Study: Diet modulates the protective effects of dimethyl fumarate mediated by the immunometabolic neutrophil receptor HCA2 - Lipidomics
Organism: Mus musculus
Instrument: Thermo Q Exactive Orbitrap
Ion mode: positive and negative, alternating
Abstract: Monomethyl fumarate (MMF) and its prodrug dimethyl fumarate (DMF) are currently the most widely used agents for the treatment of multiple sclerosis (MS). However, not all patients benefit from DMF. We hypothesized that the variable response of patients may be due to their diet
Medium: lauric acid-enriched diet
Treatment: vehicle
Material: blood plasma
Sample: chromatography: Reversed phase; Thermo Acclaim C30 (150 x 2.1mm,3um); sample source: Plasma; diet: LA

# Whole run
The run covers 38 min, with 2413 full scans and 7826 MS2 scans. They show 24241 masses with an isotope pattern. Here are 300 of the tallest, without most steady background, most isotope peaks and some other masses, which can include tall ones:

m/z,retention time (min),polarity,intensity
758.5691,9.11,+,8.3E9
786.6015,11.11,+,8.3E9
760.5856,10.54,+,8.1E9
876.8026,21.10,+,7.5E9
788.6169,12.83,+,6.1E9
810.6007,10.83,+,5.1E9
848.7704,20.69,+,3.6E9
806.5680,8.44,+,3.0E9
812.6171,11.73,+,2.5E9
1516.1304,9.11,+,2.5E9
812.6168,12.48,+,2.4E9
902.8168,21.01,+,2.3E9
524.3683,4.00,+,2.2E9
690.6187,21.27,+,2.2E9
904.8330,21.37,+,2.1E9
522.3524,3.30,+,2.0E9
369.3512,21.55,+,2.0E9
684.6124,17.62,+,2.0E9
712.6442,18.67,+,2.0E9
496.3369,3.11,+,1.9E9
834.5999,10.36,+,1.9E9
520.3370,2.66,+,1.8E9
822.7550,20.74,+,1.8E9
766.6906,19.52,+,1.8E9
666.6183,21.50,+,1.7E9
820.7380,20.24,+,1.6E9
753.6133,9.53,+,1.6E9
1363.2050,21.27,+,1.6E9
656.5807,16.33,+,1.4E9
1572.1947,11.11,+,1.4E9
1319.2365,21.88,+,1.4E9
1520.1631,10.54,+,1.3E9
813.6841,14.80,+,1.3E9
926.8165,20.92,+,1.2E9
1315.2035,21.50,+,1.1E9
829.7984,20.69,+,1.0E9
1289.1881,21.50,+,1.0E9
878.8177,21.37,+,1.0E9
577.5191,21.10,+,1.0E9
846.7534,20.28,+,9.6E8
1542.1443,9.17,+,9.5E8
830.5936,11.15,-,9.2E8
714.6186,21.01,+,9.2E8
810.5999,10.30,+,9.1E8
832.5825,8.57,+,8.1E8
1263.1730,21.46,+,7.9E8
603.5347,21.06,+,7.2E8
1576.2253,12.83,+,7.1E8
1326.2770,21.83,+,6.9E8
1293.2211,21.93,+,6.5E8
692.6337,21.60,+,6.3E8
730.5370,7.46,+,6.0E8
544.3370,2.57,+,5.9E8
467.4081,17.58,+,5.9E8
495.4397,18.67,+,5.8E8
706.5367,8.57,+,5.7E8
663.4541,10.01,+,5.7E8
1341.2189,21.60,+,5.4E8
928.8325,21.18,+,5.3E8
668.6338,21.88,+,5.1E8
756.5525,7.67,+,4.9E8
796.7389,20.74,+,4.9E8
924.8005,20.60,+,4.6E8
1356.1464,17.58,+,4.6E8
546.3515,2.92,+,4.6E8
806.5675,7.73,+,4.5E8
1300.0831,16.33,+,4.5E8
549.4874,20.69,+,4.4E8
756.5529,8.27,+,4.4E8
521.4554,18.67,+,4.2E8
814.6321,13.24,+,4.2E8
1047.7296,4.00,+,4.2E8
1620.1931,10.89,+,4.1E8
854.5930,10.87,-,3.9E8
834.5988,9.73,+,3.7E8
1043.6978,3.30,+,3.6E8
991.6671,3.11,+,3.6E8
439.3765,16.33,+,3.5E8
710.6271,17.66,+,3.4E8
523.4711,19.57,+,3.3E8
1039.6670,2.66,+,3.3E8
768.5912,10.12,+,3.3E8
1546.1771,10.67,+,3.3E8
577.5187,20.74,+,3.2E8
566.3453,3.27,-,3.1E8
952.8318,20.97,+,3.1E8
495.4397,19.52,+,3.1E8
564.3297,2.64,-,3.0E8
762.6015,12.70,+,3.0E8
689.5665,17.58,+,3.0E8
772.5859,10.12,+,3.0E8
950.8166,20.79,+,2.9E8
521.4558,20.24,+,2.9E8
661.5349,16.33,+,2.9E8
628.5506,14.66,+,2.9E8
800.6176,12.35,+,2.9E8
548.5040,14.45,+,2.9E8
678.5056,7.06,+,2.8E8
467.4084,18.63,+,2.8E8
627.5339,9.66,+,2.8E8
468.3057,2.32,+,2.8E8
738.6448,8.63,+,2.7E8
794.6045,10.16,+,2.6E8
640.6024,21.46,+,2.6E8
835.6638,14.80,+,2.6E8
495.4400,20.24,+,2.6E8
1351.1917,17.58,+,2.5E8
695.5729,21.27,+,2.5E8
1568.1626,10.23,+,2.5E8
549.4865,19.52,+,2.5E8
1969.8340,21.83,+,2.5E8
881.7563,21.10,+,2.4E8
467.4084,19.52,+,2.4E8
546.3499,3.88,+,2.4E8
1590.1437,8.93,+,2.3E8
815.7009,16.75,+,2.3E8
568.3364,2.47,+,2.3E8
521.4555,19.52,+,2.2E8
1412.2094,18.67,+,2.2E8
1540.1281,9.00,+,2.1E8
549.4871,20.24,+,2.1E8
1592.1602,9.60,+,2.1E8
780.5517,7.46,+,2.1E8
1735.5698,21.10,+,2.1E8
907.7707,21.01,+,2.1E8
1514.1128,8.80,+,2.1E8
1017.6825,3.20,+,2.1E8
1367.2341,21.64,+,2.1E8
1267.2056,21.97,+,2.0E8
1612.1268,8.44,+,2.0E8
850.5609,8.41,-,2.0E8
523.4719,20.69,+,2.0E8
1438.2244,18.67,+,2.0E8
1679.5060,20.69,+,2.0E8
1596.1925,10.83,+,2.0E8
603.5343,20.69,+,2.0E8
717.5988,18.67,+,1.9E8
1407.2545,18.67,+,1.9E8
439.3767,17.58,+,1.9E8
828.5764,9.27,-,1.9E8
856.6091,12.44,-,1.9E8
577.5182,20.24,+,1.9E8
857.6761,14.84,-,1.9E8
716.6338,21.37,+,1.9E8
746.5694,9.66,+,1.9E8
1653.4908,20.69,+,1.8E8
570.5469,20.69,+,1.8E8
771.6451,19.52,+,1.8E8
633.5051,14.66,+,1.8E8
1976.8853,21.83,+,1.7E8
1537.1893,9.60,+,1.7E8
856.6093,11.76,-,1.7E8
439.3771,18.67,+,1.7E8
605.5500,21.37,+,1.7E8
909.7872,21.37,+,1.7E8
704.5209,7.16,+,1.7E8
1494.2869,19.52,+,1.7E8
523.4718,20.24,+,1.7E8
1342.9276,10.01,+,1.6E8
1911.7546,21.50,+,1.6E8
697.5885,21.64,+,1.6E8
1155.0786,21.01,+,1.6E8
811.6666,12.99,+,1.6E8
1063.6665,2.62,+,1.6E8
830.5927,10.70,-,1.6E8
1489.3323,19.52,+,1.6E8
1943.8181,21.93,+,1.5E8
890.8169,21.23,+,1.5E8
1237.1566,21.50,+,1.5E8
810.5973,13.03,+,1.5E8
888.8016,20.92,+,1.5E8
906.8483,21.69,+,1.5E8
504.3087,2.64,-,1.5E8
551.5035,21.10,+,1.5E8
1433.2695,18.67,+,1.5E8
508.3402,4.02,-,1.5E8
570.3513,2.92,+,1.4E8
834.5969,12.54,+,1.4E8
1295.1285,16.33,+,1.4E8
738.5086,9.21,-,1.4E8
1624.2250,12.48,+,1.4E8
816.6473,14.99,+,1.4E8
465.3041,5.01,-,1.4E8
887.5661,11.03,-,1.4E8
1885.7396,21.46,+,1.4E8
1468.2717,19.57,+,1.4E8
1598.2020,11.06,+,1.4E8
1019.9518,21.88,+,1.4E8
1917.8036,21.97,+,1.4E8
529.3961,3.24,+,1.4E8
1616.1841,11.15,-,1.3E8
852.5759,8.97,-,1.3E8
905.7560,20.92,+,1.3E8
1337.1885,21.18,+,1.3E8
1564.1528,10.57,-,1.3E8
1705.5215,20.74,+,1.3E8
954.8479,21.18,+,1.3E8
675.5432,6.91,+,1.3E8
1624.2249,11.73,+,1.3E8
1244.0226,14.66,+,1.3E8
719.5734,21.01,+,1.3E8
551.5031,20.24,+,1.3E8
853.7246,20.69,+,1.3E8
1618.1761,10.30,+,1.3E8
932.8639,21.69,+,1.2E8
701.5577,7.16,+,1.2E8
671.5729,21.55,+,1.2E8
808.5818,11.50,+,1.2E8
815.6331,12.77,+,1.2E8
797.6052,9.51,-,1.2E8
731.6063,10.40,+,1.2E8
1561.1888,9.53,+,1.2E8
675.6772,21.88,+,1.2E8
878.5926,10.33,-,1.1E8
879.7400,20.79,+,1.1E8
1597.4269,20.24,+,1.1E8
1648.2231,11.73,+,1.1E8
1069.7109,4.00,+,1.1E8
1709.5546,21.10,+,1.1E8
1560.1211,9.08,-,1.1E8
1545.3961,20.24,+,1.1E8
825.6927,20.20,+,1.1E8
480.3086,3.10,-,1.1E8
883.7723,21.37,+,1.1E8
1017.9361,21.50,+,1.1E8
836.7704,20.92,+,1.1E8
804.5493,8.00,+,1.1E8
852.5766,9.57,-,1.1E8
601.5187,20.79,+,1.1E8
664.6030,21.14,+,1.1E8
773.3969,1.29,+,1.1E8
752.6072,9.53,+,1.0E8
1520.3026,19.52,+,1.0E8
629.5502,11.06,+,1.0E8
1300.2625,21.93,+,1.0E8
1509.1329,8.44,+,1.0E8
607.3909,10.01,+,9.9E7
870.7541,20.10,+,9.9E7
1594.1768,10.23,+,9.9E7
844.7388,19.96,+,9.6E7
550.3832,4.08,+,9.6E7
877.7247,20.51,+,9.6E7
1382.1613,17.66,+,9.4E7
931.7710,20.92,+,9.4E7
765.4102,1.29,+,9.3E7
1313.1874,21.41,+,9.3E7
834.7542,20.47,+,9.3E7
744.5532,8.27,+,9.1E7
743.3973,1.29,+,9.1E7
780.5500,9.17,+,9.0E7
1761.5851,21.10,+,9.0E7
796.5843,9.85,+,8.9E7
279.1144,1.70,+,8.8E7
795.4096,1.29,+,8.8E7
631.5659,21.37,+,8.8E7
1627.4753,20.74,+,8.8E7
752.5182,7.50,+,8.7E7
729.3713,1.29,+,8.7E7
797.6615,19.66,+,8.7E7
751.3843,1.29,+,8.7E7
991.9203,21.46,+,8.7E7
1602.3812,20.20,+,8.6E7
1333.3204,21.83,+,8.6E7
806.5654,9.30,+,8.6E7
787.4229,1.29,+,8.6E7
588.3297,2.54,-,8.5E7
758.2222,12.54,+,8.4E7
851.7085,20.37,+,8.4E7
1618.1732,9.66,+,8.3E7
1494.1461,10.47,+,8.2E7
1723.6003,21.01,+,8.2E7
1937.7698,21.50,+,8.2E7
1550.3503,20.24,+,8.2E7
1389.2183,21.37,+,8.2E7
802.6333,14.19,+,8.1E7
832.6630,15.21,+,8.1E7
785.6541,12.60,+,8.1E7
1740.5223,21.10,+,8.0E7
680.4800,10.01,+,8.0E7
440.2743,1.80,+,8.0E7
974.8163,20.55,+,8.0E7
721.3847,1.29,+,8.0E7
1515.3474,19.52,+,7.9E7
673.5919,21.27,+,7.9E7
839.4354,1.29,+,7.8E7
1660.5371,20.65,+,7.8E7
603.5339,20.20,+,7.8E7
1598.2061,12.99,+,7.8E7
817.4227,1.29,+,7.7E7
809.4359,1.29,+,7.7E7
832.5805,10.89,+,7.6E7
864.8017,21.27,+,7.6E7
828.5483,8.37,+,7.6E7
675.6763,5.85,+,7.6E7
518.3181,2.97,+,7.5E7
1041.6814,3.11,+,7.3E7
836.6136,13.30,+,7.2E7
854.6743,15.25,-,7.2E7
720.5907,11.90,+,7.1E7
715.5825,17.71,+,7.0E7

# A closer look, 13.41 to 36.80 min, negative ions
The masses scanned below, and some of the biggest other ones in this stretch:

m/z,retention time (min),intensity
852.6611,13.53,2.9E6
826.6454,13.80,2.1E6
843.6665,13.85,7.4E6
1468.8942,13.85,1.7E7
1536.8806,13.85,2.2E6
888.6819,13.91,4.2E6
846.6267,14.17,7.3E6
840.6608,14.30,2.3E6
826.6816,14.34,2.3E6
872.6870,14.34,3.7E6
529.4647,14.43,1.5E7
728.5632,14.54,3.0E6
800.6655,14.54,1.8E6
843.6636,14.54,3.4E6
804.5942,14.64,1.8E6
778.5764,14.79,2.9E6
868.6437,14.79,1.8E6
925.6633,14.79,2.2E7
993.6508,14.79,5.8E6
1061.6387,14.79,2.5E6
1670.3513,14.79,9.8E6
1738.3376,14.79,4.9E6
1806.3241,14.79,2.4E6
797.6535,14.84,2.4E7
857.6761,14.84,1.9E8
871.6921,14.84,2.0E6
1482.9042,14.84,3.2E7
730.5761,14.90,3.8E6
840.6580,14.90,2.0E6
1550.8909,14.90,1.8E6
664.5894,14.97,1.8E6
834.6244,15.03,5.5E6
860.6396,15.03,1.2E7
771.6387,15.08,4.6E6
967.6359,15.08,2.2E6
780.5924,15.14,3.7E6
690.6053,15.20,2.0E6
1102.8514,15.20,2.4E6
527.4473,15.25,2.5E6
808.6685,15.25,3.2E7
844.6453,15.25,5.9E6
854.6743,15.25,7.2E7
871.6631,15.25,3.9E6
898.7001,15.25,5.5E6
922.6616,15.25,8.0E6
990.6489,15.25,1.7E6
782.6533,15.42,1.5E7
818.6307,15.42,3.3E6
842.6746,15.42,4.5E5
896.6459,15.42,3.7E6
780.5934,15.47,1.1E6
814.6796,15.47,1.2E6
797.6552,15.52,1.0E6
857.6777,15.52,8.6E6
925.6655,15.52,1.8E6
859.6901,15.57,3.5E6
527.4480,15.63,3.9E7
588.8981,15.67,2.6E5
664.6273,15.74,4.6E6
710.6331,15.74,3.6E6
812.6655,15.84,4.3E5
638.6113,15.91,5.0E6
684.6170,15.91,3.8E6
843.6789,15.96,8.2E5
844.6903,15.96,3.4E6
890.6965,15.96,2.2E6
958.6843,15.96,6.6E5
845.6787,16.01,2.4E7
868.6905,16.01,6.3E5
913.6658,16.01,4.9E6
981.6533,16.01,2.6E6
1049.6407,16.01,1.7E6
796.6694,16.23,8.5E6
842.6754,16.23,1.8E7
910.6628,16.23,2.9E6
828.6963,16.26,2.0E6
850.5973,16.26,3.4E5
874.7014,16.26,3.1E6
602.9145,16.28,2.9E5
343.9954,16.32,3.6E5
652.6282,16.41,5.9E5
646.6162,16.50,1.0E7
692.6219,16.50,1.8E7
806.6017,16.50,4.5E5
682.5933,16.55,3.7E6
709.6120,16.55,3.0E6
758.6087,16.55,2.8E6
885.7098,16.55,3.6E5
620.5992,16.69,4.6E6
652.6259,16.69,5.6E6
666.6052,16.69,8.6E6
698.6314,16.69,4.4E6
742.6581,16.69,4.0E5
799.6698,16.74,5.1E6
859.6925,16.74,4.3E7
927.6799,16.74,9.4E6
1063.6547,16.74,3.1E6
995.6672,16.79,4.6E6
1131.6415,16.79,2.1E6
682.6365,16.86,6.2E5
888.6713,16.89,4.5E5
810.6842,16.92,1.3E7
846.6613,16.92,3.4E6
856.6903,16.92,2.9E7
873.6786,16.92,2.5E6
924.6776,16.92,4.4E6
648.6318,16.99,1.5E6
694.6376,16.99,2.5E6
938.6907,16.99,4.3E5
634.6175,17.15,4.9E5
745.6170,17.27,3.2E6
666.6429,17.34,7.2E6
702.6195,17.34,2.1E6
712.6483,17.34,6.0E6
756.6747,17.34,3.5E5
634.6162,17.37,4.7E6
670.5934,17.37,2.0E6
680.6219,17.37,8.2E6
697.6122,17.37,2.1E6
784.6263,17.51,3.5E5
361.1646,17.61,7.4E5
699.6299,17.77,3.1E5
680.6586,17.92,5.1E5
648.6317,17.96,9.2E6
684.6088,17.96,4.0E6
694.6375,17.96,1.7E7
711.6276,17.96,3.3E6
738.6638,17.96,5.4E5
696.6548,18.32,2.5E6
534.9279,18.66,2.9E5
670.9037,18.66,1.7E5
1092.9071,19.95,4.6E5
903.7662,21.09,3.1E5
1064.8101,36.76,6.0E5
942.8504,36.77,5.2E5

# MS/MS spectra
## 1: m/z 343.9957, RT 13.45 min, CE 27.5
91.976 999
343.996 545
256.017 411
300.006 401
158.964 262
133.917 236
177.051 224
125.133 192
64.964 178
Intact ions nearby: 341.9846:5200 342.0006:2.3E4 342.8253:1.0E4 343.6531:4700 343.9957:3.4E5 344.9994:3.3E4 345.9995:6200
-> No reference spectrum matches. Tentative formulas, best first: C7H11N3O9PS- 0.11. Neutral losses: CO2 to 300.006. Small ions: 125.133 C9H17-.

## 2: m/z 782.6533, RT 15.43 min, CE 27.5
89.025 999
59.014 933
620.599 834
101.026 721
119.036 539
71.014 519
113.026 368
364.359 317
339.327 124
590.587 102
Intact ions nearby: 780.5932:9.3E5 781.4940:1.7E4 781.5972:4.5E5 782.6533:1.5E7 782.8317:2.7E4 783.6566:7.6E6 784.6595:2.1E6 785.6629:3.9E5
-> [M-H]- of HexCer 40:1;O2, C46H89NO8.
Peak formulas, by exact mass:
  59.014 = C2H3O2-
  71.014 = C3H3O2-
  89.025 = C3H5O3-
  101.026 = C4H5O3-
  113.026 = C5H5O3-
  119.036 = C4H7O4-
  339.327 = C22H43O2-
  364.359 = C24H46NO-
  590.587 = C39H76NO2-
  620.599 = C40H78NO3-

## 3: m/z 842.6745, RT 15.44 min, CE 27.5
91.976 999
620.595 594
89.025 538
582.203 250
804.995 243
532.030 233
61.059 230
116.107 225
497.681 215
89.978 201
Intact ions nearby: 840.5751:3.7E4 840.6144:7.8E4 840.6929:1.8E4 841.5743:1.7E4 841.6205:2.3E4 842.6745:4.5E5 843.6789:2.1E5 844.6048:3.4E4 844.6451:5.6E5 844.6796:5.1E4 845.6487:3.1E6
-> Tentatively the lipid HexCer 42:1;O4 (C48H93NO10, [M-H]-).

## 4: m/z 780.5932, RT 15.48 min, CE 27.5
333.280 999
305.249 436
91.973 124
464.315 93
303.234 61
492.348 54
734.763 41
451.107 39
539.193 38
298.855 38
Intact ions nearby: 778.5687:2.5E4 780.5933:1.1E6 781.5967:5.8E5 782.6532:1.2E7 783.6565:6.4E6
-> Ion C45H83NO7P-, likely [M-H]- of C45H84NO7P; structure open. Likely class: Glycerophospholipids.
Peak formulas, by exact mass:
  303.234 = C20H31O2-
  305.249 = C20H33O2-
  333.280 = C22H37O2-
  464.315 = C23H47NO6P-
  492.348 = C25H51NO6P-

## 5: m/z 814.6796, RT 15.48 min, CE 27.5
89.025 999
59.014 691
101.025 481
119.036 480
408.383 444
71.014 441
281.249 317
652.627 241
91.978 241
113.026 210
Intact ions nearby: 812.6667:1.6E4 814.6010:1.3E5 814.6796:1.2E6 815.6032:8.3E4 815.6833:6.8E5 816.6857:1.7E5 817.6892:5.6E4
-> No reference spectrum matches. No confident formula. Neutral losses: C6H10O5 to 652.627. Small ions: 113.026 C5H5O3-, 89.025 C3H5O3-, 71.014 C3H3O2-, 59.014 C2H3O2-. Commonly read as 113.026 (hexuronic acid or hexose fragment), 89.025 (lactate), though other structures fit.

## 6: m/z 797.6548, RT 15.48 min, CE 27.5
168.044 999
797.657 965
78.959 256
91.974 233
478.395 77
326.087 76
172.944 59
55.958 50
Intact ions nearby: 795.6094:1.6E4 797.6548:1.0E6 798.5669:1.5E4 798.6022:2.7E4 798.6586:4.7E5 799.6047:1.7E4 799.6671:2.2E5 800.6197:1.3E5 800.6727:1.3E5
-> Probably SM 41:2;O2, C46H91N2O6P, as [M-H]-.
Peak formulas, by exact mass:
  78.959 = O3P-
  168.044 = C4H11NO4P-
  797.657 = C46H90N2O6P- precursor

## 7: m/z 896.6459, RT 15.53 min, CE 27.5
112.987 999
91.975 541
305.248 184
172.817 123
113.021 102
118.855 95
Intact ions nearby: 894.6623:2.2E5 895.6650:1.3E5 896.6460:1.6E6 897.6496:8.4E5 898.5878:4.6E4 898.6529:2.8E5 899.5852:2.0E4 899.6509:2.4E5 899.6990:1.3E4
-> Elutes with scan 2, and the two masses fit one molecule, C46H89NO8, as [M-H]- there and [M+CF3COO]- here. Probably HexCer 40:1;O2, C46H89NO8, as [M+CF3COO]-. Another ion of the same compound would help confirm this.
Peak formulas, by exact mass:
  112.987 = C4HO4-

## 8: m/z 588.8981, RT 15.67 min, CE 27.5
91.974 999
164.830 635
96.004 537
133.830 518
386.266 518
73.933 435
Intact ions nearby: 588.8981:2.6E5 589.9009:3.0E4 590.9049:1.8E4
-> Likely inorganic or metal-containing ion.

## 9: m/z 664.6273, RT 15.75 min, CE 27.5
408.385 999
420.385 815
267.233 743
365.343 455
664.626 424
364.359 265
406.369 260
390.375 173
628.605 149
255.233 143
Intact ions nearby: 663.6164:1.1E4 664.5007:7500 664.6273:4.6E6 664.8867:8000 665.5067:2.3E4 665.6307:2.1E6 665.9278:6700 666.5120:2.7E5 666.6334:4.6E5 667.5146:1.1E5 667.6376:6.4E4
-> Ion formula C42H82NO4-; adduct and structure open. Likely class: Sphingolipids.
Peak formulas, by exact mass:
  255.233 = C16H31O2-
  267.233 = C17H31O2-
  364.359 = C24H46NO-
  365.343 = C24H45O2-
  390.375 = C26H48NO-
  406.369 = C26H48NO2-
  408.385 = C26H50NO2-
  420.385 = C27H50NO2-
  628.605 = C42H78NO2- (2 H2O lost)
  664.626 = C42H82NO4- precursor

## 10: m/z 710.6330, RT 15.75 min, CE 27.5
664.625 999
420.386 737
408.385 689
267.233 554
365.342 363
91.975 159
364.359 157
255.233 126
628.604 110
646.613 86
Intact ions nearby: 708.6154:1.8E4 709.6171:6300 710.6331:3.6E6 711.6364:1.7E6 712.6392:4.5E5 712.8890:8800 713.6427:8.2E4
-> Ion formula C43H84NO6-; adduct and structure open. Likely class: Sphingolipids. Another ion of the same compound would help confirm this.
Peak formulas, by exact mass:
  255.233 = C16H31O2-
  267.233 = C17H31O2-
  364.359 = C24H46NO-
  365.342 = C24H45O2-
  408.385 = C26H50NO2-
  420.386 = C27H50NO2-
  628.604 = C42H78NO2-
  646.613 = C42H80NO3- (CH2O2 + H2O lost)
  664.625 = C42H82NO4- (CH2O2 lost)

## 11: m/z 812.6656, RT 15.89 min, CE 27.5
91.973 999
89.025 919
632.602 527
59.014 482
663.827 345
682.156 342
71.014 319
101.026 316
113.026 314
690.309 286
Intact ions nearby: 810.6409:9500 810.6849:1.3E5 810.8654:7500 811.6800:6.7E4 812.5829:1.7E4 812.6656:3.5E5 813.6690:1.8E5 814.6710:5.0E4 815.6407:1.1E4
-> Best ion formula, uncertain: C47H90NO9-. This scan alone may not settle the call.
Peak formulas, by exact mass:
  59.014 = C2H3O2-
  71.014 = C3H3O2-
  89.025 = C3H5O3-
  101.026 = C4H5O3-
  632.602 = C41H78NO3-

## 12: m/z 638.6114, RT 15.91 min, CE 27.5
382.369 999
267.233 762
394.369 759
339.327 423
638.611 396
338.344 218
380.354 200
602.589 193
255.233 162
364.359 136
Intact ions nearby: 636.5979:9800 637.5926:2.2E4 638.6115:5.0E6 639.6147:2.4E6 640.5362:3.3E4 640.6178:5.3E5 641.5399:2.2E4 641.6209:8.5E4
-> Ion formula C40H80NO4-; adduct and structure open. Likely class: Sphingolipids. Another ion of the same compound would help confirm this.
Peak formulas, by exact mass:
  255.233 = C16H31O2-
  267.233 = C17H31O2-
  338.344 = C22H44NO-
  339.327 = C22H43O2-
  364.359 = C24H46NO-
  380.354 = C24H46NO2-
  382.369 = C24H48NO2-
  394.369 = C25H48NO2-
  602.589 = C40H76NO2- (2 H2O lost)
  638.611 = C40H80NO4- precursor

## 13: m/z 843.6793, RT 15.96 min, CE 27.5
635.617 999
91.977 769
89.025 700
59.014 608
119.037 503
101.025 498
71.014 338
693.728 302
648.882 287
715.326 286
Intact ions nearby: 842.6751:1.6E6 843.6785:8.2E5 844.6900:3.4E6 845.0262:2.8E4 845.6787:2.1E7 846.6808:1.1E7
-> Best ion formula, uncertain: C48H92NO10-. The selected precursor is its M+1 isotope peak.

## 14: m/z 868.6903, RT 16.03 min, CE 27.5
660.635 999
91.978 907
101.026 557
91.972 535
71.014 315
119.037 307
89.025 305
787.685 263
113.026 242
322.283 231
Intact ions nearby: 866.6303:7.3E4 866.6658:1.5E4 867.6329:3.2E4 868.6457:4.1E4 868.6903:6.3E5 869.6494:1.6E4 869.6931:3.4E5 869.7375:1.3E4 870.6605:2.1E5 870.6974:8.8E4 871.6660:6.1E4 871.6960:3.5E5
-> Best ion formula, uncertain: C50H94NO10-. This scan alone may not settle the call.
Peak formulas, by exact mass:
  71.014 = C3H3O2-
  89.025 = C3H5O3-
  101.026 = C4H5O3-
  660.635 = C43H82NO3-

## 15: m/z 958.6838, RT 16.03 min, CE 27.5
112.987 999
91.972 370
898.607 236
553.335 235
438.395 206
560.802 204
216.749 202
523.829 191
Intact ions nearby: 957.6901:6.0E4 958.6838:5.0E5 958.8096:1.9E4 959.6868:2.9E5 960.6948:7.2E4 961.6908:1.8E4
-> Best ion formula, uncertain: C50H97NNaO14-. Another ion of the same compound would help confirm this.
Peak formulas, by exact mass:
  112.987 = C4HO4-
  553.335 = C28H50NaO9-

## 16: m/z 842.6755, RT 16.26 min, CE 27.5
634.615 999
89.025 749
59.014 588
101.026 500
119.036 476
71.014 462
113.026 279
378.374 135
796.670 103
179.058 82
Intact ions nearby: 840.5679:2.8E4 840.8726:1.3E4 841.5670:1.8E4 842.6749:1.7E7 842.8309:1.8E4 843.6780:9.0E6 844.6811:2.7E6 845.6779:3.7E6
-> Ion formula C48H92NO10-; adduct and structure open.
Peak formulas, by exact mass:
  59.014 = C2H3O2-
  71.014 = C3H3O2-
  89.025 = C3H5O3-
  101.026 = C4H5O3-
  113.026 = C5H5O3-
  119.036 = C4H7O4-
  179.058 = C6H11O6-
  378.374 = C25H48NO-
  634.615 = C41H80NO3-
  796.670 = C47H90NO8- (CH2O2 lost)

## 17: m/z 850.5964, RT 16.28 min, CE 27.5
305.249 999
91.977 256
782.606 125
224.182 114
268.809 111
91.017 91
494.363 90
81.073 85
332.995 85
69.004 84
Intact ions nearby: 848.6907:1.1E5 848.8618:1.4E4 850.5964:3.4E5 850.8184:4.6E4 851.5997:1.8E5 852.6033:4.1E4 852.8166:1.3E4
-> Best ion formula, uncertain: C48H85NO9P-.
Peak formulas, by exact mass:
  81.073 = C6H9-
  305.249 = C20H33O2-

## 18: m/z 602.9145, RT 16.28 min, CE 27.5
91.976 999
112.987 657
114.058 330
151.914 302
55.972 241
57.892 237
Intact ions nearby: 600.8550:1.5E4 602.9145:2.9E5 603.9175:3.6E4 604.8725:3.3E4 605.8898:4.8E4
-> Likely inorganic or metal-containing ion.

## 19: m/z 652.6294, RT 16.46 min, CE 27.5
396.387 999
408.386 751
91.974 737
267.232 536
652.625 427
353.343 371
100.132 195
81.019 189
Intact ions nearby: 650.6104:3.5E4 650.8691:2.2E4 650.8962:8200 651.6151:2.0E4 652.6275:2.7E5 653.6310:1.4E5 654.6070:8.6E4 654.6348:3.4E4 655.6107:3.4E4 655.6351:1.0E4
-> Tentatively the lipid Cer 41:0;O3 (C41H83NO4, [M-H]-).
Peak formulas, by exact mass:
  267.232 = C17H31O2-
  353.343 = C23H45O2-
  396.387 = C25H50NO2-
  408.386 = C26H50NO2-
  652.625 = C41H82NO4- precursor

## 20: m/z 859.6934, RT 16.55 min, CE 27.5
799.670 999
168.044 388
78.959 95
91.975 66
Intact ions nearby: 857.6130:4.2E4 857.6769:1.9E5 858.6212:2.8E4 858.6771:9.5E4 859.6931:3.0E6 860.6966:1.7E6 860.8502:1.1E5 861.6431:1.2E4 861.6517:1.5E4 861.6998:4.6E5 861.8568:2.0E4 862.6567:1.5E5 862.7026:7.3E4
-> [M+HCOO]- of SM 42:1;O2, C47H95N2O6P (rule-based lipid annotation).
Peak formulas, by exact mass:
  78.959 = O3P-
  168.044 = C4H11NO4P-
  799.670 = C46H92N2O6P- (C2H4O2 lost)

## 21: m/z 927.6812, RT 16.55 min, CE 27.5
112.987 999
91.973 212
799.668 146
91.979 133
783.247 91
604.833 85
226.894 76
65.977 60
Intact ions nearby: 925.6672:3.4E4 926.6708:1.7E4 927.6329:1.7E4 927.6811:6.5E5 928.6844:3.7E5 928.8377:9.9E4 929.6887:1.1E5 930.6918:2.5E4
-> Appears at about the same time as scan 20, and the two masses fit one molecule, C47H95N2O6P, as [M+HCOO]- there and [M+HCOO+HCOONa]- here. That would make the ion C49H97N2NaO10P-.
Peak formulas, by exact mass:
  112.987 = C2H2NaO4-

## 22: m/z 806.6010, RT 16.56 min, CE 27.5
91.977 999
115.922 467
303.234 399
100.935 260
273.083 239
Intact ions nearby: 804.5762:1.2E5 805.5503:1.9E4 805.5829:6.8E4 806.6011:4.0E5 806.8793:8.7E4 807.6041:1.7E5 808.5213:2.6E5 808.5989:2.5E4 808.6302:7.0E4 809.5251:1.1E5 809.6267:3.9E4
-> Best ion formula, uncertain: C47H85NO7P-. This scan alone may not settle the call. Some main peaks are unassigned, so the spectrum may be mixed.

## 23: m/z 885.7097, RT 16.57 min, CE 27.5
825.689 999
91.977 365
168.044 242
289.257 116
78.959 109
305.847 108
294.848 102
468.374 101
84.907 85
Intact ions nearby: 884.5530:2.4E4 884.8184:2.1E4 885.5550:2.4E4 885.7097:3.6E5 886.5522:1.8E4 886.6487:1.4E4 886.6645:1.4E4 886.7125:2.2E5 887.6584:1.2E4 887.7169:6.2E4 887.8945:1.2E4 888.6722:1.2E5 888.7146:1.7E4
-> Level 3: SM 44:2;O2 | C49H97N2O6P | [M+HCOO]-. Only the total of carbons and double bonds is known.
Peak formulas, by exact mass:
  78.959 = O3P-
  168.044 = C4H11NO4P-
  289.257 = C20H33O-
  825.689 = C48H94N2O6P- (C2H4O2 lost)

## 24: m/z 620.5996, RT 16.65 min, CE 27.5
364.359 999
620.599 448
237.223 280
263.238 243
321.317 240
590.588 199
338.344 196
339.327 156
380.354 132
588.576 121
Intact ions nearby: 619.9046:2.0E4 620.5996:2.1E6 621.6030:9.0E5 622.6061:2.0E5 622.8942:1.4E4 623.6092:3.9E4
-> [M-H]- of C40H79NO3. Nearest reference: Cer 40:1;O2; the fit is partial. Class: ceramide.
Peak formulas, by exact mass:
  237.223 = C16H29O-
  263.238 = C18H31O-
  321.317 = C22H41O-
  338.344 = C22H44NO-
  339.327 = C22H43O2-
  364.359 = C24H46NO-
  380.354 = C24H46NO2-
  588.576 = C39H74NO2- (CH4O lost)
  590.588 = C39H76NO2- (CH2O lost)
  620.599 = C40H78NO3- precursor

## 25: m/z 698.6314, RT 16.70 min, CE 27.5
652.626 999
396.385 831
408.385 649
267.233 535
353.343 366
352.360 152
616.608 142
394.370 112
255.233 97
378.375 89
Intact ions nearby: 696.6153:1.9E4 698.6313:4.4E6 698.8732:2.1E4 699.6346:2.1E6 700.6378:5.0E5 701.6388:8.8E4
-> Ion formula C42H84NO6-; adduct and structure open. Likely class: Sphingolipids.
Peak formulas, by exact mass:
  255.233 = C16H31O2-
  267.233 = C17H31O2-
  352.360 = C23H46NO-
  353.343 = C23H45O2-
  378.375 = C25H48NO-
  394.370 = C25H48NO2-
  396.385 = C25H50NO2-
  408.385 = C26H50NO2-
  616.608 = C41H78NO2-
  652.626 = C41H82NO4- (CH2O2 lost)

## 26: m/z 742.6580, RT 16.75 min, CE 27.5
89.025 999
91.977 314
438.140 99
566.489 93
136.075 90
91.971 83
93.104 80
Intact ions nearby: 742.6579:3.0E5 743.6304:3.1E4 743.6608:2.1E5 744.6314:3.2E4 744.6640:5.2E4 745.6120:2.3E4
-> Tentatively the lipid Cer 42:0;O4 (C42H85NO5, [M+CH3COO]-).
Peak formulas, by exact mass:
  89.025 = C3H5O3-

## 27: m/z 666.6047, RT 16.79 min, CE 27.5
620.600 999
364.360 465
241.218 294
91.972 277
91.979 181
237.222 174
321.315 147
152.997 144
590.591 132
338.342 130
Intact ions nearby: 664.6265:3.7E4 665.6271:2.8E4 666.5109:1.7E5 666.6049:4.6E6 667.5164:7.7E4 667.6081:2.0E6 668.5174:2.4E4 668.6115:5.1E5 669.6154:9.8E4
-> Elutes with scan 24, and together they fit one molecule, C40H79NO3, as [M-H]- there and [M+HCOO]- here. That would make the ion C41H80NO5-.
Peak formulas, by exact mass:
  237.222 = C16H29O-
  241.218 = C15H29O2-
  321.315 = C22H41O-
  338.342 = C22H44NO-
  364.360 = C24H46NO-
  590.591 = C39H76NO2- (C2H4O3 lost)
  620.600 = C40H78NO3- (CH2O2 lost)

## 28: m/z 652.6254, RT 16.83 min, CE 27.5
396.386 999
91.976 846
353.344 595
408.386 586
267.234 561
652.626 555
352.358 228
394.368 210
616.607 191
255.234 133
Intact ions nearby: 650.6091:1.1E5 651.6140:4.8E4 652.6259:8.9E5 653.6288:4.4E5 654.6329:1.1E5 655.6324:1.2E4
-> Comes out with scan 25, whose fragments include this mass, so it may be a piece broken off in the ion source. From this scan alone: Tentatively the lipid Cer 41:0;O3 (C41H83NO4, [M-H]-).
Peak formulas, by exact mass:
  255.234 = C16H31O2-
  267.234 = C17H31O2-
  352.358 = C23H46NO-
  353.344 = C23H45O2-
  394.368 = C25H48NO2-
  396.386 = C25H50NO2-
  408.386 = C26H50NO2-
  616.607 = C41H78NO2- (2 H2O lost)
  652.626 = C41H82NO4- precursor

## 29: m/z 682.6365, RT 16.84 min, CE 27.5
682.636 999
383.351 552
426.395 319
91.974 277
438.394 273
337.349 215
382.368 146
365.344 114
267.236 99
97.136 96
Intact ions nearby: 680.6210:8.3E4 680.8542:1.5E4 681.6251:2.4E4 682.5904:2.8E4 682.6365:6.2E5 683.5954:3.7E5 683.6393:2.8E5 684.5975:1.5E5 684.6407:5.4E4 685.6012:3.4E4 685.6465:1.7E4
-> Ion formula C42H84NO5-; adduct and structure open. Likely class: Sphingolipids.
Peak formulas, by exact mass:
  267.236 = C17H31O2-
  337.349 = C23H45O-
  365.344 = C24H45O2-
  382.368 = C24H48NO2-
  383.351 = C24H47O3-
  426.395 = C26H52NO3-
  438.394 = C27H52NO3-
  682.636 = C42H84NO5- precursor

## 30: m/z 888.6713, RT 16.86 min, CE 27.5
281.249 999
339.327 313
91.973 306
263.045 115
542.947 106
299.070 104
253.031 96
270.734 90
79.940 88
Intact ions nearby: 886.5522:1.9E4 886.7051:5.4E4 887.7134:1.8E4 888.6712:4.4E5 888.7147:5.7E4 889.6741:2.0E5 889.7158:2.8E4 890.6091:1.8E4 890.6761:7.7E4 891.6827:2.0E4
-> Ion C49H95NO10P-, likely [M+HCOO]- of C48H94NO8P; structure open. Likely class: Glycerophospholipids.
Peak formulas, by exact mass:
  281.249 = C18H33O2-
  339.327 = C22H43O2-

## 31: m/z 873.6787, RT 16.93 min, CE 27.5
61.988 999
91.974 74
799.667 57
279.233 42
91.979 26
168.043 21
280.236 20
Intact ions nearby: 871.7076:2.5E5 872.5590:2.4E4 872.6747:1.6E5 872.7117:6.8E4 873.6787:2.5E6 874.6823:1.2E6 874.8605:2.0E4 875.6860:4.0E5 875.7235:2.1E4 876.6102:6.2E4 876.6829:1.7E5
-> Best ion formula, uncertain: C49H95NO9P-. The selected precursor is its M+1 isotope peak.

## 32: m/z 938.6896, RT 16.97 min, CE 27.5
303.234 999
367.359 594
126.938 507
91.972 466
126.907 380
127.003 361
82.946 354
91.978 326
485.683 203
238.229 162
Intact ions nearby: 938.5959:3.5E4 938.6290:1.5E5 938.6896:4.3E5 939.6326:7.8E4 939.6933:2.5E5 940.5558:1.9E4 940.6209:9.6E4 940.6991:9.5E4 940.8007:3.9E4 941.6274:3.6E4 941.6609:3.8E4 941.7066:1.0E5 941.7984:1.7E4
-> Best ion formula, uncertain: C51H97NNaO12-. Another ion of the same compound would help confirm this. Some main peaks are unassigned, so the spectrum may be mixed.

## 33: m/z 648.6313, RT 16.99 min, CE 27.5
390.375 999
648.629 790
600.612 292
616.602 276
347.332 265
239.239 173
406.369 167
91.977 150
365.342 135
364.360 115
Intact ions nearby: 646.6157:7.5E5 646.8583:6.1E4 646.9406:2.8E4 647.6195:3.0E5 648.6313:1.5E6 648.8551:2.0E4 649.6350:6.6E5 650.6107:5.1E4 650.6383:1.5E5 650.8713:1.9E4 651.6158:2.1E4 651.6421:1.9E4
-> Ion formula C42H82NO3-; adduct and structure open. Likely class: Sphingolipids.
Peak formulas, by exact mass:
  239.239 = C16H31O-
  347.332 = C24H43O-
  364.360 = C24H46NO-
  365.342 = C24H45O2-
  390.375 = C26H48NO-
  406.369 = C26H48NO2-
  600.612 = C41H78NO- (CH4O2 lost)
  616.602 = C41H78NO2- (CH4O lost)
  648.629 = C42H82NO3- precursor

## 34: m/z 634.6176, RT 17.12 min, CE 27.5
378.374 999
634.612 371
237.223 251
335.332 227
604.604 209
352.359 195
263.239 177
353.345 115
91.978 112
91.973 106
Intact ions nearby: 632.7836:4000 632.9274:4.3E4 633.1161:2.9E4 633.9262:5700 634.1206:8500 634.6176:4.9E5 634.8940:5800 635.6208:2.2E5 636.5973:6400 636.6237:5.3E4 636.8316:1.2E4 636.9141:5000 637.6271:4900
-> Ion formula C41H80NO3-; adduct and structure open. Likely class: Sphingolipids.
Peak formulas, by exact mass:
  237.223 = C16H29O-
  263.239 = C18H31O-
  335.332 = C23H43O-
  352.359 = C23H46NO-
  353.345 = C23H45O2-
  378.374 = C25H48NO-
  604.604 = C40H78NO2- (CH2O lost)
  634.612 = C41H80NO3- precursor

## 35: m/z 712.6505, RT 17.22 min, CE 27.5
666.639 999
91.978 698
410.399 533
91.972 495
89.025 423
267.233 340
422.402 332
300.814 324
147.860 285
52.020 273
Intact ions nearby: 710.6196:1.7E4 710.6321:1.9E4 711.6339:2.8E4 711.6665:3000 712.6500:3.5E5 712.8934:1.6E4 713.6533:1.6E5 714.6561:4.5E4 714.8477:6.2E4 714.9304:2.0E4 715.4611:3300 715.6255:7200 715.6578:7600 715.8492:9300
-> Best ion formula, uncertain: C43H86NO6-. Another ion of the same compound would help confirm this.
Peak formulas, by exact mass:
  52.020 = C3H2N-
  89.025 = C3H5O3-
  267.233 = C17H31O2-
  410.399 = C26H52NO2-
  422.402 = C27H52NO2-
  666.639 = C42H84NO4- (CH2O2 lost)

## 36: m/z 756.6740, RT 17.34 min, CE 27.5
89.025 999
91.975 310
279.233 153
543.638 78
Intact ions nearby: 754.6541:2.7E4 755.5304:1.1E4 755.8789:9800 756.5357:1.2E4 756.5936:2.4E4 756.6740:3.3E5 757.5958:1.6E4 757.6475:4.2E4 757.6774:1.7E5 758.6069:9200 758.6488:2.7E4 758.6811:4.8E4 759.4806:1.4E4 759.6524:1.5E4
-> Tentatively the lipid Cer 43:0;O4 (C43H87NO5, [M+CH3COO]-).
Peak formulas, by exact mass:
  89.025 = C3H5O3-
  279.233 = C18H31O2-

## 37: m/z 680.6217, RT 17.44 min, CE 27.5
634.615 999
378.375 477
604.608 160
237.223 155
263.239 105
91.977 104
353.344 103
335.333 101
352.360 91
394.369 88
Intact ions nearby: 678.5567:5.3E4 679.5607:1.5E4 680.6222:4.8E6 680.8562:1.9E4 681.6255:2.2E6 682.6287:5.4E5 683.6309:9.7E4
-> Ion formula C42H82NO5-; adduct and structure open. Likely class: Sphingolipids.
Peak formulas, by exact mass:
  237.223 = C16H29O-
  263.239 = C18H31O-
  335.333 = C23H43O-
  352.360 = C23H46NO-
  353.344 = C23H45O2-
  378.375 = C25H48NO-
  394.369 = C25H48NO2-
  604.608 = C40H78NO2- (C2H4O3 lost)
  634.615 = C41H80NO3- (CH2O2 lost)

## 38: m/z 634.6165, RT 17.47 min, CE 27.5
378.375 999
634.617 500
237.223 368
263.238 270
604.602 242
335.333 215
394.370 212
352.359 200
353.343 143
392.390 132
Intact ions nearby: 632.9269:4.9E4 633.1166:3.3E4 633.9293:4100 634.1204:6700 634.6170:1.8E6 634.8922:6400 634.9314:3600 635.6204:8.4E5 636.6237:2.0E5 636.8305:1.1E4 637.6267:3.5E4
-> Comes out with scan 37, and the two masses fit one molecule, C41H81NO3, as [M+HCOO]- there and [M-H]- here. That would make the ion C41H80NO3-.
Peak formulas, by exact mass:
  237.223 = C16H29O-
  263.238 = C18H31O-
  335.333 = C23H43O-
  352.359 = C23H46NO-
  353.343 = C23H45O2-
  378.375 = C25H48NO-
  392.390 = C26H50NO-
  394.370 = C25H48NO2-
  604.602 = C40H78NO2- (CH2O lost)
  634.617 = C41H80NO3- precursor

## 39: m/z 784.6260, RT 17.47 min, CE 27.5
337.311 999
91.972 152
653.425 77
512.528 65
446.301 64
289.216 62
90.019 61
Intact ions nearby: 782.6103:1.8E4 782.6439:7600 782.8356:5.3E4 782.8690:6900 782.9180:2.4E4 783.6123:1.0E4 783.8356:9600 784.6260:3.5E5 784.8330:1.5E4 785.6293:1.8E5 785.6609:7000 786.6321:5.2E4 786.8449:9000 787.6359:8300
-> Tentatively the lipid PE O-40:2 (C45H88NO7P, [M-H]-).
Peak formulas, by exact mass:
  90.019 = C2H4NO3-
  289.216 = C19H29O2-
  337.311 = C22H41O2-

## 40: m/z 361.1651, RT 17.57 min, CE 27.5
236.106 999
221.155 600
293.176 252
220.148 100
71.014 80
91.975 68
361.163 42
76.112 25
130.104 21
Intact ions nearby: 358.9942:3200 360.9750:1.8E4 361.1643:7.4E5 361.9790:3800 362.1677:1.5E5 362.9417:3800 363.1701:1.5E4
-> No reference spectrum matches. Tentative formulas, best first: C20H25O6- 0.89. Top candidate: [M-H]- of C20H26O6. Under C20H25O6-: fragments: 221.155 C14H21O2-, 71.014 C3H3O2-.

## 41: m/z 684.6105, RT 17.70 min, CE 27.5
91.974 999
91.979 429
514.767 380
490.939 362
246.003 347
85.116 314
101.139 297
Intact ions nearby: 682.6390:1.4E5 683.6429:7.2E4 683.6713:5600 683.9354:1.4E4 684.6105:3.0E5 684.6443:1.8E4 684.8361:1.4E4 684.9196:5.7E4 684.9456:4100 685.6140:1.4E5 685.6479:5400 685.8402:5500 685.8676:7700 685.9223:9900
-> Likely inorganic or metal-containing ion.

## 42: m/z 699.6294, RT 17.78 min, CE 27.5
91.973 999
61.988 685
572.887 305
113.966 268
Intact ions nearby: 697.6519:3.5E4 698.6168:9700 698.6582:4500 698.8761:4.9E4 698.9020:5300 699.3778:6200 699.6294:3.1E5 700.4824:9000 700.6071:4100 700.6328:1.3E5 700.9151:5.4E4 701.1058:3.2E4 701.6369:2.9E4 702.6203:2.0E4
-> Likely inorganic or metal-containing ion.

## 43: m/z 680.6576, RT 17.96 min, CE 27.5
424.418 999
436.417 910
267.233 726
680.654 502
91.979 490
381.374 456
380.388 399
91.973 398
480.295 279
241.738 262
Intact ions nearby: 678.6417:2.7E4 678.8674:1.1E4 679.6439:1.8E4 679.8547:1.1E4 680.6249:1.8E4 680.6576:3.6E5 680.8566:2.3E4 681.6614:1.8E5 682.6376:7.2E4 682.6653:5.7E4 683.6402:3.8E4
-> Tentatively the lipid Cer 43:0;O3 (C43H87NO4, [M-H]-).
Peak formulas, by exact mass:
  267.233 = C17H31O2-
  380.388 = C25H50NO-
  381.374 = C25H49O2-
  424.418 = C27H54NO2-
  436.417 = C28H54NO2-
  680.654 = C43H86NO4- precursor

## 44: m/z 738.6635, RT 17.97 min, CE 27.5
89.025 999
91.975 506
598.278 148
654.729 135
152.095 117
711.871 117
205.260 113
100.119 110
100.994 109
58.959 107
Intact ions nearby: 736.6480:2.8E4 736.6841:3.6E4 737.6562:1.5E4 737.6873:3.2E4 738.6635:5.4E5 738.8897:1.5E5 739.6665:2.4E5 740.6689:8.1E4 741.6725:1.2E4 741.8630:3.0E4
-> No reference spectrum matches. Tentative formulas, best first: C45H88NO6- 0.51. Under C45H88NO6-: assigned ions: 152.095 C5H14NO4-, 89.025 C3H5O3-.

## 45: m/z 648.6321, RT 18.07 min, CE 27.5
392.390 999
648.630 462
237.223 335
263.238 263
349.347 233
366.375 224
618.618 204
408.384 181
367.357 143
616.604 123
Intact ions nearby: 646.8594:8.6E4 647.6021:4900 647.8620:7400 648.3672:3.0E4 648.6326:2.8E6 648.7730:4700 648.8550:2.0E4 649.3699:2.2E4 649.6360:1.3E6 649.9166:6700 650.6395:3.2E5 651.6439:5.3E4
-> [M-H]- of C42H83NO3. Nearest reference: Cer 42:1;O2; the fit is partial. (ceramide).
Peak formulas, by exact mass:
  237.223 = C16H29O-
  263.238 = C18H31O-
  349.347 = C24H45O-
  366.375 = C24H48NO-
  367.357 = C24H47O2-
  392.390 = C26H50NO-
  408.384 = C26H50NO2-
  616.604 = C41H78NO2- (CH4O lost)
  618.618 = C41H80NO2- (CH2O lost)
  648.630 = C42H82NO3- precursor

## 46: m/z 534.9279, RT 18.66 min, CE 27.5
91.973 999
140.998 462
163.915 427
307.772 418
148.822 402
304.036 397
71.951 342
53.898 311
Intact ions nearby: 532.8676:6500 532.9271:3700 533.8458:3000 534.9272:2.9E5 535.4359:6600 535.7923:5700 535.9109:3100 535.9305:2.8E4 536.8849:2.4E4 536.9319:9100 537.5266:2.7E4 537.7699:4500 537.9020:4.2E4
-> Likely inorganic or metal-containing ion.

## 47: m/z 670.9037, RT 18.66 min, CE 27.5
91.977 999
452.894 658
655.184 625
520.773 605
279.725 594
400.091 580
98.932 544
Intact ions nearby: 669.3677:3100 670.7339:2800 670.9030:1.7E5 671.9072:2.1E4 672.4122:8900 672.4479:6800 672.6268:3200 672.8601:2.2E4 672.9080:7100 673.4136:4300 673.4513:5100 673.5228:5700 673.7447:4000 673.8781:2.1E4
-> Likely inorganic or metal-containing ion.

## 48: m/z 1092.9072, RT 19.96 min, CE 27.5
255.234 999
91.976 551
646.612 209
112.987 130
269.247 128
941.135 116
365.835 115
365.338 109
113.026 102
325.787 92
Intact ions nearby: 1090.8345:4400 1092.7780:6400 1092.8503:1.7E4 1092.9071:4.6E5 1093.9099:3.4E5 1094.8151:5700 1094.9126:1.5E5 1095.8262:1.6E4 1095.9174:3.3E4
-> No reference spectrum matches. No confident formula. Small ions: 113.026 C5H5O3-.

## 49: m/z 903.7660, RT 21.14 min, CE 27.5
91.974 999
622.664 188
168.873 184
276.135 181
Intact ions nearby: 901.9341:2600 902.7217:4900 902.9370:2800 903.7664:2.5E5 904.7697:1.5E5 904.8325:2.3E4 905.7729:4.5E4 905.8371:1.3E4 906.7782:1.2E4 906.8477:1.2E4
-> Best ion formula, uncertain: C56H103O8-.

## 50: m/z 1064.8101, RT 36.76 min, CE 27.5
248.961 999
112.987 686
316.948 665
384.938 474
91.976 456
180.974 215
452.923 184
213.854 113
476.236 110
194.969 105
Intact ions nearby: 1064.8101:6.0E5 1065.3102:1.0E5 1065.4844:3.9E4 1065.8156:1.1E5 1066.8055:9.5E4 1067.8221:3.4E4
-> Probably not a sample metabolite as such: salt cluster ion, C16H12O28F6Na13-.

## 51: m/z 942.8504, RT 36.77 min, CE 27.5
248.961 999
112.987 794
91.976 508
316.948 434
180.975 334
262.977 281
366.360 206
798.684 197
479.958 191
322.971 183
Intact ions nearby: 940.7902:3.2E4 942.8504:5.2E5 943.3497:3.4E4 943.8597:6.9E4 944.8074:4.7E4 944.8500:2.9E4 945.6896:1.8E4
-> Probably not a sample metabolite as such: salt cluster ion, C15H16O28Na13-.

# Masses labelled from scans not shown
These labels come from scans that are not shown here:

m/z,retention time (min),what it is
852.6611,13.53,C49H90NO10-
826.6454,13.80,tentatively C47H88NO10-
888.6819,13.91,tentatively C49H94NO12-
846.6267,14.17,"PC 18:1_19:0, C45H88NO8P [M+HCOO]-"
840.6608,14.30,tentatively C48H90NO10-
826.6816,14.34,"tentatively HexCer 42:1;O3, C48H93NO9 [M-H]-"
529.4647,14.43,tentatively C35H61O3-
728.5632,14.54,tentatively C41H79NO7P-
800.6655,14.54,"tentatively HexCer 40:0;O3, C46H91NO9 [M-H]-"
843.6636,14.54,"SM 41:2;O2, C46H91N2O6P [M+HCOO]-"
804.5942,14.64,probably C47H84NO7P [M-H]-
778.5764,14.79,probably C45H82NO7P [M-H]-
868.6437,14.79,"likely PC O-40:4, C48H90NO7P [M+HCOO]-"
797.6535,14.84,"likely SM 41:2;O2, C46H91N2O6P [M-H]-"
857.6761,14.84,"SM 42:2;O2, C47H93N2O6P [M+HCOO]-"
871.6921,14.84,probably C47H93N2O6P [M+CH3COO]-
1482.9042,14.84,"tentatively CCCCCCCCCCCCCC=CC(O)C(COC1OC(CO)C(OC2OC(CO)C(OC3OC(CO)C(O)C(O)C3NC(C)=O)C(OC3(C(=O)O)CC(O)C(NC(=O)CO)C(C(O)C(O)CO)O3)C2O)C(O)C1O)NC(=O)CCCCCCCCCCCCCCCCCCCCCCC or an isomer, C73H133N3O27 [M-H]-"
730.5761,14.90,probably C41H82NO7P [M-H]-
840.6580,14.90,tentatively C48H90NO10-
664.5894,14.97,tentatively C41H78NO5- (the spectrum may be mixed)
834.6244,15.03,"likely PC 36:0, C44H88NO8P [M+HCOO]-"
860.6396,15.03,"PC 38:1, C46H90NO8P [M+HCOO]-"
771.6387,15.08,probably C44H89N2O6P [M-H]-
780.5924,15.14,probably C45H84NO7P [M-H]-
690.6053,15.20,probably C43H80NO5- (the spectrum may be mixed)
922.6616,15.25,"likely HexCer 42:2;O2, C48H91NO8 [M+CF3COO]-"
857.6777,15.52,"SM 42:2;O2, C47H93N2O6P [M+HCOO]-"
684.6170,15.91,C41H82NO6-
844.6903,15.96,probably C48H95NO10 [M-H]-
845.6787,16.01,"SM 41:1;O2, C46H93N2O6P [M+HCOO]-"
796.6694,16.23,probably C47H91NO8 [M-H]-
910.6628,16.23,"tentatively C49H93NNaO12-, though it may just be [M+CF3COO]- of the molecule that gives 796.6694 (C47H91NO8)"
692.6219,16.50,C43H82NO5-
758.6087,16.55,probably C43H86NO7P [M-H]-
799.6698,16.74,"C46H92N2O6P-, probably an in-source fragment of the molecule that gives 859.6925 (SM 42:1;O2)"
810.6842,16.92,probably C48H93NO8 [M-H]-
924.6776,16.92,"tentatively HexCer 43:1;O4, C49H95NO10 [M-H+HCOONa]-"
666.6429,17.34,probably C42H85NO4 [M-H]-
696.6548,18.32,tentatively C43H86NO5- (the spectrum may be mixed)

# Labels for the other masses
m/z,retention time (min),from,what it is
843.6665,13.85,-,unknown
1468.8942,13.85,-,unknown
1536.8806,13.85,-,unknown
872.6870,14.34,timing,probably [M+HCOO]- of the molecule that gives 826.6816 (tentatively HexCer 42:1;O3)
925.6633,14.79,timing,probably [M+HCOO+HCOONa]- of the molecule that gives 857.6761 (SM 42:2;O2)
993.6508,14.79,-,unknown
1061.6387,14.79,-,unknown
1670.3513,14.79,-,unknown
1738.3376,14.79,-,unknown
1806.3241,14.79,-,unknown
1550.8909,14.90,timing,probably [M-H+HCOONa]- of the molecule that gives 1482.9042 (C73H133N3O27)
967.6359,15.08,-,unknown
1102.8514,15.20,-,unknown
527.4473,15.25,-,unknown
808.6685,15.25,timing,probably [M-H]- of the molecule that gives 922.6616 (likely HexCer 42:2;O2)
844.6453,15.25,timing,probably [M+Cl]- of the molecule that gives 922.6616 (likely HexCer 42:2;O2)
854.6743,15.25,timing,probably [M+HCOO]- of the molecule that gives 922.6616 (likely HexCer 42:2;O2)
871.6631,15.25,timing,probably [M+NO3]- of the molecule that gives 922.6616 (likely HexCer 42:2;O2)
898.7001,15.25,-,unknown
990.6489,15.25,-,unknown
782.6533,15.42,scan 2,"HexCer 40:1;O2, C46H89NO8 [M-H]-"
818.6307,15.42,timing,probably [M+Cl]- of the molecule that gives 782.6533 (HexCer 40:1;O2)
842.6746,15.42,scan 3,"tentatively HexCer 42:1;O4, C48H93NO10 [M-H]-"
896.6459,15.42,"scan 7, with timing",probably [M+CF3COO]- of the molecule that gives 782.6533 (HexCer 40:1;O2)
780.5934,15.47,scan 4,probably C45H84NO7P [M-H]-
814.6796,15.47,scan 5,unknown
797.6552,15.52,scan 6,"likely SM 41:2;O2, C46H91N2O6P [M-H]-"
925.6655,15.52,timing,probably [M+HCOO+HCOONa]- of the molecule that gives 857.6777 (SM 42:2;O2)
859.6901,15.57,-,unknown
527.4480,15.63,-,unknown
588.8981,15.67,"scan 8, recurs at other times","probably an inorganic or metal-containing ion (perhaps background, or a peak's tail)"
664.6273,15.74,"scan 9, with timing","C42H82NO4-, probably an in-source fragment of the molecule that gives 710.6331 (C43H84NO6-)"
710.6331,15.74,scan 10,probably C43H84NO6-
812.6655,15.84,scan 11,tentatively C47H90NO9-
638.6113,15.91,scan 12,probably C40H80NO4-
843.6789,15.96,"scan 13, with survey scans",probably an isotope peak of 842.6755
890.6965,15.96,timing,probably [M+HCOO]- of the molecule that gives 844.6903 (C48H95NO10)
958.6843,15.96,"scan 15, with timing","tentatively C50H97NNaO14-, though it may just be [M+CF3COO]- of the molecule that gives 844.6903 (C48H95NO10)"
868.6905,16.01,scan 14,tentatively C50H94NO10-
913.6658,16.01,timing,probably [M+HCOO+HCOONa]- of the molecule that gives 845.6787 (SM 41:1;O2)
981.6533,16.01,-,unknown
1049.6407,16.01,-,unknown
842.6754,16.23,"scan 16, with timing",probably [M+HCOO]- of the molecule that gives 796.6694 (C47H91NO8)
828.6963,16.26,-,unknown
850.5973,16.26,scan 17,tentatively C48H85NO9P-
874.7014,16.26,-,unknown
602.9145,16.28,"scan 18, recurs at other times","probably an inorganic or metal-containing ion (perhaps background, or a peak's tail)"
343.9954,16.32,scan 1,unknown
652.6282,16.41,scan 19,"tentatively Cer 41:0;O3, C41H83NO4 [M-H]-"
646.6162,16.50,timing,probably [M-H]- of the molecule that gives 692.6219 (C42H81NO3)
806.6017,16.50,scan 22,tentatively C47H85NO7P- (the spectrum may be mixed)
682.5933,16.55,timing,probably [M+Cl]- of the molecule that gives 692.6219 (C42H81NO3)
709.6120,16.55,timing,probably [M+NO3]- of the molecule that gives 692.6219 (C42H81NO3)
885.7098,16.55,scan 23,"SM 44:2;O2, C49H97N2O6P [M+HCOO]-"
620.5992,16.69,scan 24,"tentatively Cer 40:1;O2 or an isomer, C40H79NO3 [M-H]-"
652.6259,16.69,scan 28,"tentatively Cer 41:0;O3, C41H83NO4 [M-H]-"
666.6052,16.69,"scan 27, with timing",probably [M+HCOO]- of the molecule that gives 620.5992 (tentatively Cer 40:1;O2 or an isomer)
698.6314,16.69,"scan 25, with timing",probably [M+HCOO]- of the molecule that gives 652.6259 (tentatively Cer 41:0;O3)
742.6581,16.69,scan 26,"tentatively Cer 42:0;O4, C42H85NO5 [M+CH3COO]-"
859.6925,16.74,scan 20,"SM 42:1;O2, C47H95N2O6P [M+HCOO]-"
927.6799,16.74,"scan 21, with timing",probably [M+HCOO+HCOONa]- of the molecule that gives 859.6925 (SM 42:1;O2)
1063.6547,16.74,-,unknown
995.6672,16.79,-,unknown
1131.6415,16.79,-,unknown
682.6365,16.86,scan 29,C42H84NO5-
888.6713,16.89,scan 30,probably C48H94NO8P [M+HCOO]-
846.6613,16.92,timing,probably [M+Cl]- of the molecule that gives 810.6842 (C48H93NO8)
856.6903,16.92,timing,probably [M-H]- of the molecule that gives 924.6776 (tentatively HexCer 43:1;O4)
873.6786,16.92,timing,probably [M+NO3]- of the molecule that gives 810.6842 (C48H93NO8)
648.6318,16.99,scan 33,C42H82NO3-
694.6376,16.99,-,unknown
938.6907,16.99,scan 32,tentatively C51H97NNaO12- (the spectrum may be mixed)
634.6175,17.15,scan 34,C41H80NO3-
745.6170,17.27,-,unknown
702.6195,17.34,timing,probably [M+Cl]- of the molecule that gives 666.6429 (C42H85NO4)
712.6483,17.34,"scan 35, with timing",probably [M+HCOO]- of the molecule that gives 666.6429 (C42H85NO4)
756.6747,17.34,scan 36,"tentatively Cer 43:0;O4, C43H87NO5 [M+CH3COO]-"
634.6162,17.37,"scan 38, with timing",probably [M-H]- of the molecule that gives 680.6219 (C41H81NO3)
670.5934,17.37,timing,probably [M+Cl]- of the molecule that gives 680.6219 (C41H81NO3)
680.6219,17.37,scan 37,"C42H82NO5-, which with 634.6162, 670.5934 and 697.6122 fits [M+HCOO]- of C41H81NO3"
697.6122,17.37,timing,probably [M+NO3]- of the molecule that gives 680.6219 (C41H81NO3)
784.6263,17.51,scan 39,"tentatively PE O-40:2, C45H88NO7P [M-H]-"
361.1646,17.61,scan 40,unknown
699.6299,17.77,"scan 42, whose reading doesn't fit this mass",unknown
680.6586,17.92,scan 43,"tentatively Cer 43:0;O3, C43H87NO4 [M-H]-"
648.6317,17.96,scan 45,"tentatively Cer 42:1;O2 or an isomer, C42H83NO3 [M-H]-"
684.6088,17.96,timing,probably [M+Cl]- of the molecule that gives 648.6317 (tentatively Cer 42:1;O2 or an isomer)
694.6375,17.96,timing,probably [M+HCOO]- of the molecule that gives 648.6317 (tentatively Cer 42:1;O2 or an isomer)
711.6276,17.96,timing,probably [M+NO3]- of the molecule that gives 648.6317 (tentatively Cer 42:1;O2 or an isomer)
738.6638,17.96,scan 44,unknown
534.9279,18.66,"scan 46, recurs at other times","probably an inorganic or metal-containing ion (perhaps background, or a peak's tail)"
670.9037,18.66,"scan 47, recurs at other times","probably an inorganic or metal-containing ion (perhaps background, or a peak's tail)"
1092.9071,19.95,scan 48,unknown
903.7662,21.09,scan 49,tentatively C56H103O8-
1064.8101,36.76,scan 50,probably a salt cluster ion
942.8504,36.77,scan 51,probably a salt cluster ion

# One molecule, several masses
- At 14.34 min, 2 masses probably come from one molecule, tentatively HexCer 42:1;O3 (C48H93NO9): 826.6816 [M-H]- and 872.6870 [M+HCOO]-.
- At 14.84 min, 2 masses probably come from one molecule, SM 42:2;O2 (C47H93N2O6P): 857.6761 [M+HCOO]- and 925.6633 [M+HCOO+HCOONa]-.
- At 14.84 min, 2 masses probably come from one molecule, tentatively CCCCCCCCCCCCCC=CC(O)C(COC1OC(CO)C(OC2OC(CO)C(OC3OC(CO)C(O)C(O)C3NC(C)=O)C(OC3(C(=O)O)CC(O)C(NC(=O)CO)C(C(O)C(O)CO)O3)C2O)C(O)C1O)NC(=O)CCCCCCCCCCCCCCCCCCCCCCC or an isomer (C73H133N3O27): 1482.9042 [M-H]- and 1550.8909 [M-H+HCOONa]-.
- At 15.25 min, 5 masses probably come from one molecule, likely HexCer 42:2;O2 (C48H91NO8): 922.6616 [M+CF3COO]-, 808.6685 [M-H]-, 854.6743 [M+HCOO]-, 844.6453 [M+Cl]- and 871.6631 [M+NO3]-.
- At 15.42 min, 3 masses probably come from one molecule, HexCer 40:1;O2 (C46H89NO8): 782.6533 [M-H]-, 818.6307 [M+Cl]- and 896.6459 [M+CF3COO]-.
- At 15.52 min, 2 masses probably come from one molecule, SM 42:2;O2 (C47H93N2O6P): 857.6777 [M+HCOO]- and 925.6655 [M+HCOO+HCOONa]-.
- At 15.96 min, 2 masses probably come from one molecule, C48H95NO10: 844.6903 [M-H]- and 890.6965 [M+HCOO]-.
- At 16.01 min, 2 masses probably come from one molecule, SM 41:1;O2 (C46H93N2O6P): 845.6787 [M+HCOO]- and 913.6658 [M+HCOO+HCOONa]-.
- At 16.23 min, 2 masses probably come from one molecule, C47H91NO8: 796.6694 [M-H]- and 842.6754 [M+HCOO]-.
- At 16.50 min, 4 masses probably come from one molecule, C42H81NO3: 692.6219 [M+HCOO]-, 646.6162 [M-H]-, 682.5933 [M+Cl]- and 709.6120 [M+NO3]-.
- At 16.69 min, 2 masses probably come from one molecule, tentatively Cer 41:0;O3 (C41H83NO4): 652.6259 [M-H]- and 698.6314 [M+HCOO]-.
- At 16.69 min, 2 masses probably come from one molecule, tentatively Cer 40:1;O2 or an isomer (C40H79NO3): 620.5992 [M-H]- and 666.6052 [M+HCOO]-.
- At 16.74 min, 3 masses probably come from one molecule, SM 42:1;O2 (C47H95N2O6P): 859.6925 [M+HCOO]-, 927.6799 [M+HCOO+HCOONa]- and 799.6698 fragment.
- At 16.92 min, 2 masses probably come from one molecule, tentatively HexCer 43:1;O4 (C49H95NO10): 924.6776 [M-H+HCOONa]- and 856.6903 [M-H]-.
- At 16.92 min, 3 masses probably come from one molecule, C48H93NO8: 810.6842 [M-H]-, 846.6613 [M+Cl]- and 873.6786 [M+NO3]-.
- At 17.34 min, 3 masses probably come from one molecule, C42H85NO4: 666.6429 [M-H]-, 712.6483 [M+HCOO]- and 702.6195 [M+Cl]-.
- At 17.37 min, 4 masses probably come from one molecule, C41H81NO3: 680.6219 [M+HCOO]-, 634.6162 [M-H]-, 670.5934 [M+Cl]- and 697.6122 [M+NO3]-.
- At 17.96 min, 4 masses probably come from one molecule, tentatively Cer 42:1;O2 or an isomer (C42H83NO3): 648.6317 [M-H]-, 694.6375 [M+HCOO]-, 684.6088 [M+Cl]- and 711.6276 [M+NO3]-.